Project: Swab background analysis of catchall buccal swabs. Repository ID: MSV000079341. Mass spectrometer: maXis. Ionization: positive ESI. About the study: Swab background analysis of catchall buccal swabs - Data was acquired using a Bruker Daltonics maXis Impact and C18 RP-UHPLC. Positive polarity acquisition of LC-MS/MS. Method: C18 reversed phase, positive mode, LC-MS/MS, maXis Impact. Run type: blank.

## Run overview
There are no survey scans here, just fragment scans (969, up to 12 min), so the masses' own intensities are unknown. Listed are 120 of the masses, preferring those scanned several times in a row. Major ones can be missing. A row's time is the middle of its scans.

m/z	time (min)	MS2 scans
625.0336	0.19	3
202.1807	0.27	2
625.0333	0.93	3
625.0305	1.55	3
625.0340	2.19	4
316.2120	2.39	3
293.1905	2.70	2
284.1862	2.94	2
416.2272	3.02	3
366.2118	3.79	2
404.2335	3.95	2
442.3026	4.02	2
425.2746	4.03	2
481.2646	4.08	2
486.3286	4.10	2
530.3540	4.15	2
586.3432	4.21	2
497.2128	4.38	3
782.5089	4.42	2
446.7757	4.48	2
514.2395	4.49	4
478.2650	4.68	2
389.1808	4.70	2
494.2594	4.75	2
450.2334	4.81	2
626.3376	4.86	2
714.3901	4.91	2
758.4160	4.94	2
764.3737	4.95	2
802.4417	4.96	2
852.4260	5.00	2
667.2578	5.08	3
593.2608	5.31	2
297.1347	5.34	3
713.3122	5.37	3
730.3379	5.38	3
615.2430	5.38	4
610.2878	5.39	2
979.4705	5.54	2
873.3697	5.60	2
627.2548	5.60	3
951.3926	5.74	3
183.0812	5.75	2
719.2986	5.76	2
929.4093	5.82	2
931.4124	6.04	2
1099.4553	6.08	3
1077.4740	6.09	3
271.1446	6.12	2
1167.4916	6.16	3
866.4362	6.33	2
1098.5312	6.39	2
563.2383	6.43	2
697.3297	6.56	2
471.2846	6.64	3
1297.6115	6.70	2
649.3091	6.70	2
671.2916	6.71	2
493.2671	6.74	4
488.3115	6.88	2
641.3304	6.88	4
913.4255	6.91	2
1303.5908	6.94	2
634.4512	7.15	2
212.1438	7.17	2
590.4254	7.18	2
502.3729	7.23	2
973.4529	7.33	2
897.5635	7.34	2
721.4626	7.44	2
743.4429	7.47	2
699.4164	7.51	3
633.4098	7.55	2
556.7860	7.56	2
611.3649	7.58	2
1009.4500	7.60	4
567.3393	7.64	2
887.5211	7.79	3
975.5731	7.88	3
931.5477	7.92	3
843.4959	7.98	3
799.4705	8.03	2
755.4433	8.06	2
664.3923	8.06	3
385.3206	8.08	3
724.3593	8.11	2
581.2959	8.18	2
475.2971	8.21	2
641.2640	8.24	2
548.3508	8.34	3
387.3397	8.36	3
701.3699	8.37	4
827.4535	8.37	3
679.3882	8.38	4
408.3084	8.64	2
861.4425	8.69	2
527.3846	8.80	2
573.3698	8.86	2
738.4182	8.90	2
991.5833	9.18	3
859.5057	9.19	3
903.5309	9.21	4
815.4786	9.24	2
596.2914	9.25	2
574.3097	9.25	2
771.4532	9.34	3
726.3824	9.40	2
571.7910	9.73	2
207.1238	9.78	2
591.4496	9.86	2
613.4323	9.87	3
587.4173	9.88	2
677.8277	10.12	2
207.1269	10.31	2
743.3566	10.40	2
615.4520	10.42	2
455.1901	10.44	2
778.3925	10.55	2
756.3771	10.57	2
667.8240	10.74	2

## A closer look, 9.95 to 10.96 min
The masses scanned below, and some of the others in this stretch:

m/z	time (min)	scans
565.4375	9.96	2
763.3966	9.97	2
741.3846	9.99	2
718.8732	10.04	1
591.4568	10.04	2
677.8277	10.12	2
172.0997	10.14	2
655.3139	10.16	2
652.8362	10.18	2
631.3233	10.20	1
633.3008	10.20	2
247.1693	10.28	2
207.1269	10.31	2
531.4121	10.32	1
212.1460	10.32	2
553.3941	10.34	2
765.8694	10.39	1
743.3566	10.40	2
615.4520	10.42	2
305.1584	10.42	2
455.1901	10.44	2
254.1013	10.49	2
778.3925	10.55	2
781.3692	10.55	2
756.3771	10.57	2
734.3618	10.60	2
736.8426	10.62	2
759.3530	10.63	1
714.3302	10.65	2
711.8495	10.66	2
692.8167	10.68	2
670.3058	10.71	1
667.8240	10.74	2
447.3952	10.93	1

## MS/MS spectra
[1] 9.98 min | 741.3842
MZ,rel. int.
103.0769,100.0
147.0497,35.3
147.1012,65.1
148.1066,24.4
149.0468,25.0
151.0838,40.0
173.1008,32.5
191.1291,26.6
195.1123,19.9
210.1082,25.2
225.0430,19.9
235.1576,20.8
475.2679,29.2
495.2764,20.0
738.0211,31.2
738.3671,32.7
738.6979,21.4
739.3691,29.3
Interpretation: Unknown.

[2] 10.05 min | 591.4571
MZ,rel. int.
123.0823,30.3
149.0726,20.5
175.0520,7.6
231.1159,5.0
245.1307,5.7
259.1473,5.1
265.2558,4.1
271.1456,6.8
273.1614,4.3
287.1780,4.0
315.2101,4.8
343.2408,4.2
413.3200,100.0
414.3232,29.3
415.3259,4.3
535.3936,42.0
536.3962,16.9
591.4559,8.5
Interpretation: Ion C38H59N2O3+, likely [M+H]+ of C38H58N2O3; structure open.
Annotated peaks: m/z 123.0823 C8H11O+ | m/z 149.0726 C8H9N2O+ | m/z 175.0520 C9H7N2O2+ | m/z 265.2558 C18H33O+ | m/z 535.3936 C34H51N2O3+ (loss of C4H8) | m/z 591.4559 precursor

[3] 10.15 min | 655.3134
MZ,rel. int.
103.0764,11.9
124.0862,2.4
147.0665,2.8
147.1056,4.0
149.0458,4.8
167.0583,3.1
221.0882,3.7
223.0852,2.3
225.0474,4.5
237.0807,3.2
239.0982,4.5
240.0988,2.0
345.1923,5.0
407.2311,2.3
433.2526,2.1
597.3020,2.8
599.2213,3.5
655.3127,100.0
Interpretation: Formula candidates: C40H44N2NaO5+ 0.28.

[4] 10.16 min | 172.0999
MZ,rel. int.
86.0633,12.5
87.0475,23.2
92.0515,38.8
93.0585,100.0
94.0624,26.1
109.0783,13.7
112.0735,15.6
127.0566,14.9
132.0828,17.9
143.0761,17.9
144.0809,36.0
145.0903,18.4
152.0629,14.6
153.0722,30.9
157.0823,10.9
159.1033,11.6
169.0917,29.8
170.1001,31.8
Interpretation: Precursor loses HCN to 145.0903.

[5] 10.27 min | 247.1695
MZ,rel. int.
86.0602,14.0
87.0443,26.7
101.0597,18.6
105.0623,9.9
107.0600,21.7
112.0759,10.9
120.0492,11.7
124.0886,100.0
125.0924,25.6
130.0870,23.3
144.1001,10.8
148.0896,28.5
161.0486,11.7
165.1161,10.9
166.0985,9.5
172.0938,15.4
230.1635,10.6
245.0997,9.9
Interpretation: Ion formula probably C16H23O2+.
Annotated peaks: m/z 87.0443 C4H7O2+ (loss of C12H16) | m/z 101.0597 C5H9O2+ (loss of C11H14)

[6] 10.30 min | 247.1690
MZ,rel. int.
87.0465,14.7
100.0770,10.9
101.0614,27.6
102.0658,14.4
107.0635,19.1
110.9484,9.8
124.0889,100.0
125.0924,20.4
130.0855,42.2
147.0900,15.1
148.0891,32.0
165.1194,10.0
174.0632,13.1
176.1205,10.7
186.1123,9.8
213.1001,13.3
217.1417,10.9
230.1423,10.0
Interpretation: Ion formula probably C16H23O2+.
Annotated peaks: m/z 101.0614 C5H9O2+ (loss of C11H14)

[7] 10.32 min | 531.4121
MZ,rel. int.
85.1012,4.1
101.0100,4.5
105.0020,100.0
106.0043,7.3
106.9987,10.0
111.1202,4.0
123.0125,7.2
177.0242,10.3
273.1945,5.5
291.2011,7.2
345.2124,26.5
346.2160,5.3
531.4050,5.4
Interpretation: Ion C30H59O5S+, likely [M+H]+ of C30H58O5S; structure open. Likely class: Carboxylic acids and derivatives.
Structure candidates for C30H58O5S [M+H]+, most likely first: Didodecyl 3,3'-sulphinylbispropionate, CCCCCCCCCCCCOC(=O)CC[S+]([O-])CCC(=O)OCCCCCCCCCCCC 0.14 | CCCCCCCCCCCCOC(=O)CCSCC(O)C(=O)OCCCCCCCCCCCC 0.11 | CCCCCCCCCCCCOC(=O)CCSCCC(=O)OCCCCCCCCCCCCO (in silico) 0.06 | CCCCCCCCCCCCOC(=O)CCSCCC(OCCCCCCCCCCCC)=[O+][O-] 0.04 | CCCCCCCCCCCCOC(=O)CCSCCC(=O)OCCCCCCC(O)CCCCC 0.04 | other 0.61
Annotated peaks: m/z 85.1012 C6H13+ | m/z 105.0020 C3H5O2S+ | m/z 106.9987 C2H3O5+ | m/z 123.0125 C3H7O3S+ | m/z 291.2011 C15H31O3S+ | m/z 345.2124 C18H33O4S+ (loss of C12H26O) | m/z 531.4050 precursor

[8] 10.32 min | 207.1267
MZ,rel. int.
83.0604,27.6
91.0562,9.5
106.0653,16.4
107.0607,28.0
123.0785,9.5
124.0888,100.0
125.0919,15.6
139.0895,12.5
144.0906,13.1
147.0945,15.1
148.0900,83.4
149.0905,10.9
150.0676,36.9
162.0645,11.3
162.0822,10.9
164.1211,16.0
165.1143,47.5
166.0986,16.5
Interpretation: Precursor loses HNCO to 164.1211.

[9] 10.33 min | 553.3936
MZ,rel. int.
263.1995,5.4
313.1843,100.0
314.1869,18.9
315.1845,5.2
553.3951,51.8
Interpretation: Appears at about the same time as scan 7, and together they fit one molecule, C30H58O5S, as [M+H]+ there and [M+Na]+ here. That would make the ion C30H58NaO5S+.
Structure candidates for C30H58O5S [M+Na]+, most likely first: Didodecyl 3,3'-sulphinylbispropionate, CCCCCCCCCCCCOC(=O)CC[S+]([O-])CCC(=O)OCCCCCCCCCCCC 0.37 | other 0.63

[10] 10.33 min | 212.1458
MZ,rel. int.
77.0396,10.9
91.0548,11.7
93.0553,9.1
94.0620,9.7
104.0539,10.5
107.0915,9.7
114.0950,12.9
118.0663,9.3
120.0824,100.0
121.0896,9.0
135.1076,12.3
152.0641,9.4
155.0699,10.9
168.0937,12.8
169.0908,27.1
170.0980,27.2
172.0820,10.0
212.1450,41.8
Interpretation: Ion C15H18N+, likely [M+H]+ of C15H17N; structure open. This scan alone may not settle the call.
Structure candidates for C15H17N [M+H]+, most likely first: N-phenyl-4-propan-2-ylaniline, CC(C)c1ccc(Nc2ccccc2)cc1 0.17 | N-phenyl-3-propan-2-ylaniline, CC(C)c1cccc(Nc2ccccc2)c1 0.03 | other 0.80
Annotated peaks: m/z 77.0396 C6H5+ (loss of C9H13N) | m/z 91.0548 C7H7+ (loss of C8H11N) | m/z 118.0663 C8H8N+ (loss of C7H10) | m/z 120.0824 C8H10N+ (loss of C7H8) | m/z 170.0980 C12H12N+ (loss of C3H6) | m/z 212.1450 precursor

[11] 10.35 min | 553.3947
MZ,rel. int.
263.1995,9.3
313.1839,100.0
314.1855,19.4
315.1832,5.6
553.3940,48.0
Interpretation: Appears at about the same time as scan 7, and together they fit one molecule, C30H58O5S, as [M+H]+ there and [M+Na]+ here. The ion is then C30H58NaO5S+.
Structure candidates for C30H58O5S [M+Na]+, most likely first: Didodecyl 3,3'-sulphinylbispropionate, CCCCCCCCCCCCOC(=O)CC[S+]([O-])CCC(=O)OCCCCCCCCCCCC 0.37 | other 0.63

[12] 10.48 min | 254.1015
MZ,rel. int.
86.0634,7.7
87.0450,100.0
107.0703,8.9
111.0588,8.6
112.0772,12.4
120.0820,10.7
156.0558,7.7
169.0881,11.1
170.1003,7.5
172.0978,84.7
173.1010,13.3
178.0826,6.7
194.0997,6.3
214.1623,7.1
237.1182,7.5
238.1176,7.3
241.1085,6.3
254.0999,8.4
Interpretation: Formula candidates: C12H16NO5+ 0.69. Under C12H16NO5+: peaks explained: 172.0978 C8H14NO3+, 120.0820 C8H10N+, 112.0772 C6H10NO+, 107.0703 C4H11O3+, 87.0450 C4H7O2+.

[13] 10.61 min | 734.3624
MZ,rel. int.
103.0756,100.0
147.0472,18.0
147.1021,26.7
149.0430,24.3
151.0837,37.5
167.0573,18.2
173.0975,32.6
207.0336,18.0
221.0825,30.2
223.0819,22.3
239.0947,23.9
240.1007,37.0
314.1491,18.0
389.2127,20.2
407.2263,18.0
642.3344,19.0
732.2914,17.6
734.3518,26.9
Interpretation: Formula candidates: C34H56NO16+ 0.18.

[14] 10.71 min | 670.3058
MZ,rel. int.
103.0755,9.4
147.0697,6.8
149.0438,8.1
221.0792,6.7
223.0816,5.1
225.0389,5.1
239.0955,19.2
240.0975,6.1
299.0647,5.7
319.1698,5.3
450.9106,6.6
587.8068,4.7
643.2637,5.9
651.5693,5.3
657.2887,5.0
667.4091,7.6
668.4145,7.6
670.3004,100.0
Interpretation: Formula candidates: C32H48NO14+ 0.09.

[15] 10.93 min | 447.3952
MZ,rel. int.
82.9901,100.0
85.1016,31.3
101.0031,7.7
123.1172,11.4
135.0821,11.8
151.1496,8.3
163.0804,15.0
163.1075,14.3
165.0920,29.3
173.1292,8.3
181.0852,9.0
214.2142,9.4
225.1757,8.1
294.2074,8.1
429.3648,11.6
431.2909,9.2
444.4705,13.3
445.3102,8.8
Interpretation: Ion formula probably C26H56O3P+.
Structure candidates for C26H55O3P [M+H]+, most likely first: ditridecyl hydrogen phosphite, CCCCCCCCCCCCCOP(O)OCCCCCCCCCCCCC 0.38 | didodecyl ethyl phosphite, CCCCCCCCCCCCOP(OCC)OCCCCCCCCCCCC 0.05 | other 0.57
Annotated peaks: m/z 82.9901 H4O3P+ | m/z 85.1016 C6H13+ | m/z 123.1172 C9H15+ | m/z 151.1496 C11H19+

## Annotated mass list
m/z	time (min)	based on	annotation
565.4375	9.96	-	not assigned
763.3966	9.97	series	probably an ethoxylated polymer, in a series with steps of C2H4O
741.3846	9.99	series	probably an ethoxylated polymer, in a series with steps of C2H4O
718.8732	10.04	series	probably an ethoxylated polymer, in a series with steps of C2H4O
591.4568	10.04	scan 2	probably C38H58N2O3 [M+H]+
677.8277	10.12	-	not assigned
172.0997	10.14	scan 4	not assigned
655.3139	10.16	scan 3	not assigned
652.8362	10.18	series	probably an ethoxylated polymer, in a series with steps of C2H4O
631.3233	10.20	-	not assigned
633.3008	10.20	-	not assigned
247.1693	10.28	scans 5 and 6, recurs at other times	tentatively C16H23O2+ (perhaps background, or a peak's tail)
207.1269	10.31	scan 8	not assigned
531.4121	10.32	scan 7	probably C30H58O5S [M+H]+
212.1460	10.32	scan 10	probably C15H17N [M+H]+
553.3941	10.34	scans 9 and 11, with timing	probably [M+Na]+ of the molecule that gives 531.4121 (C30H58O5S)
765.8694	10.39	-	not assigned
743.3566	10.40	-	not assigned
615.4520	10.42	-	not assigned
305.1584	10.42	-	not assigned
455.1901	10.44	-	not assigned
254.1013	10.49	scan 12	not assigned
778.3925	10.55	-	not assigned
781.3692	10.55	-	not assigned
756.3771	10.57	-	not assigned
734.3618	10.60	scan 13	not assigned
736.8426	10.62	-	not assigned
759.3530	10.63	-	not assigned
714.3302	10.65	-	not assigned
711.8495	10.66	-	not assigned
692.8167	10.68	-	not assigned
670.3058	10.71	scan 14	not assigned
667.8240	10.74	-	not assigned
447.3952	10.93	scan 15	tentatively C26H56O3P+

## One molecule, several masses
- At 10.32 min, 2 masses probably come from one molecule, C30H58O5S: 531.4121 [M+H]+ and 553.3941 [M+Na]+.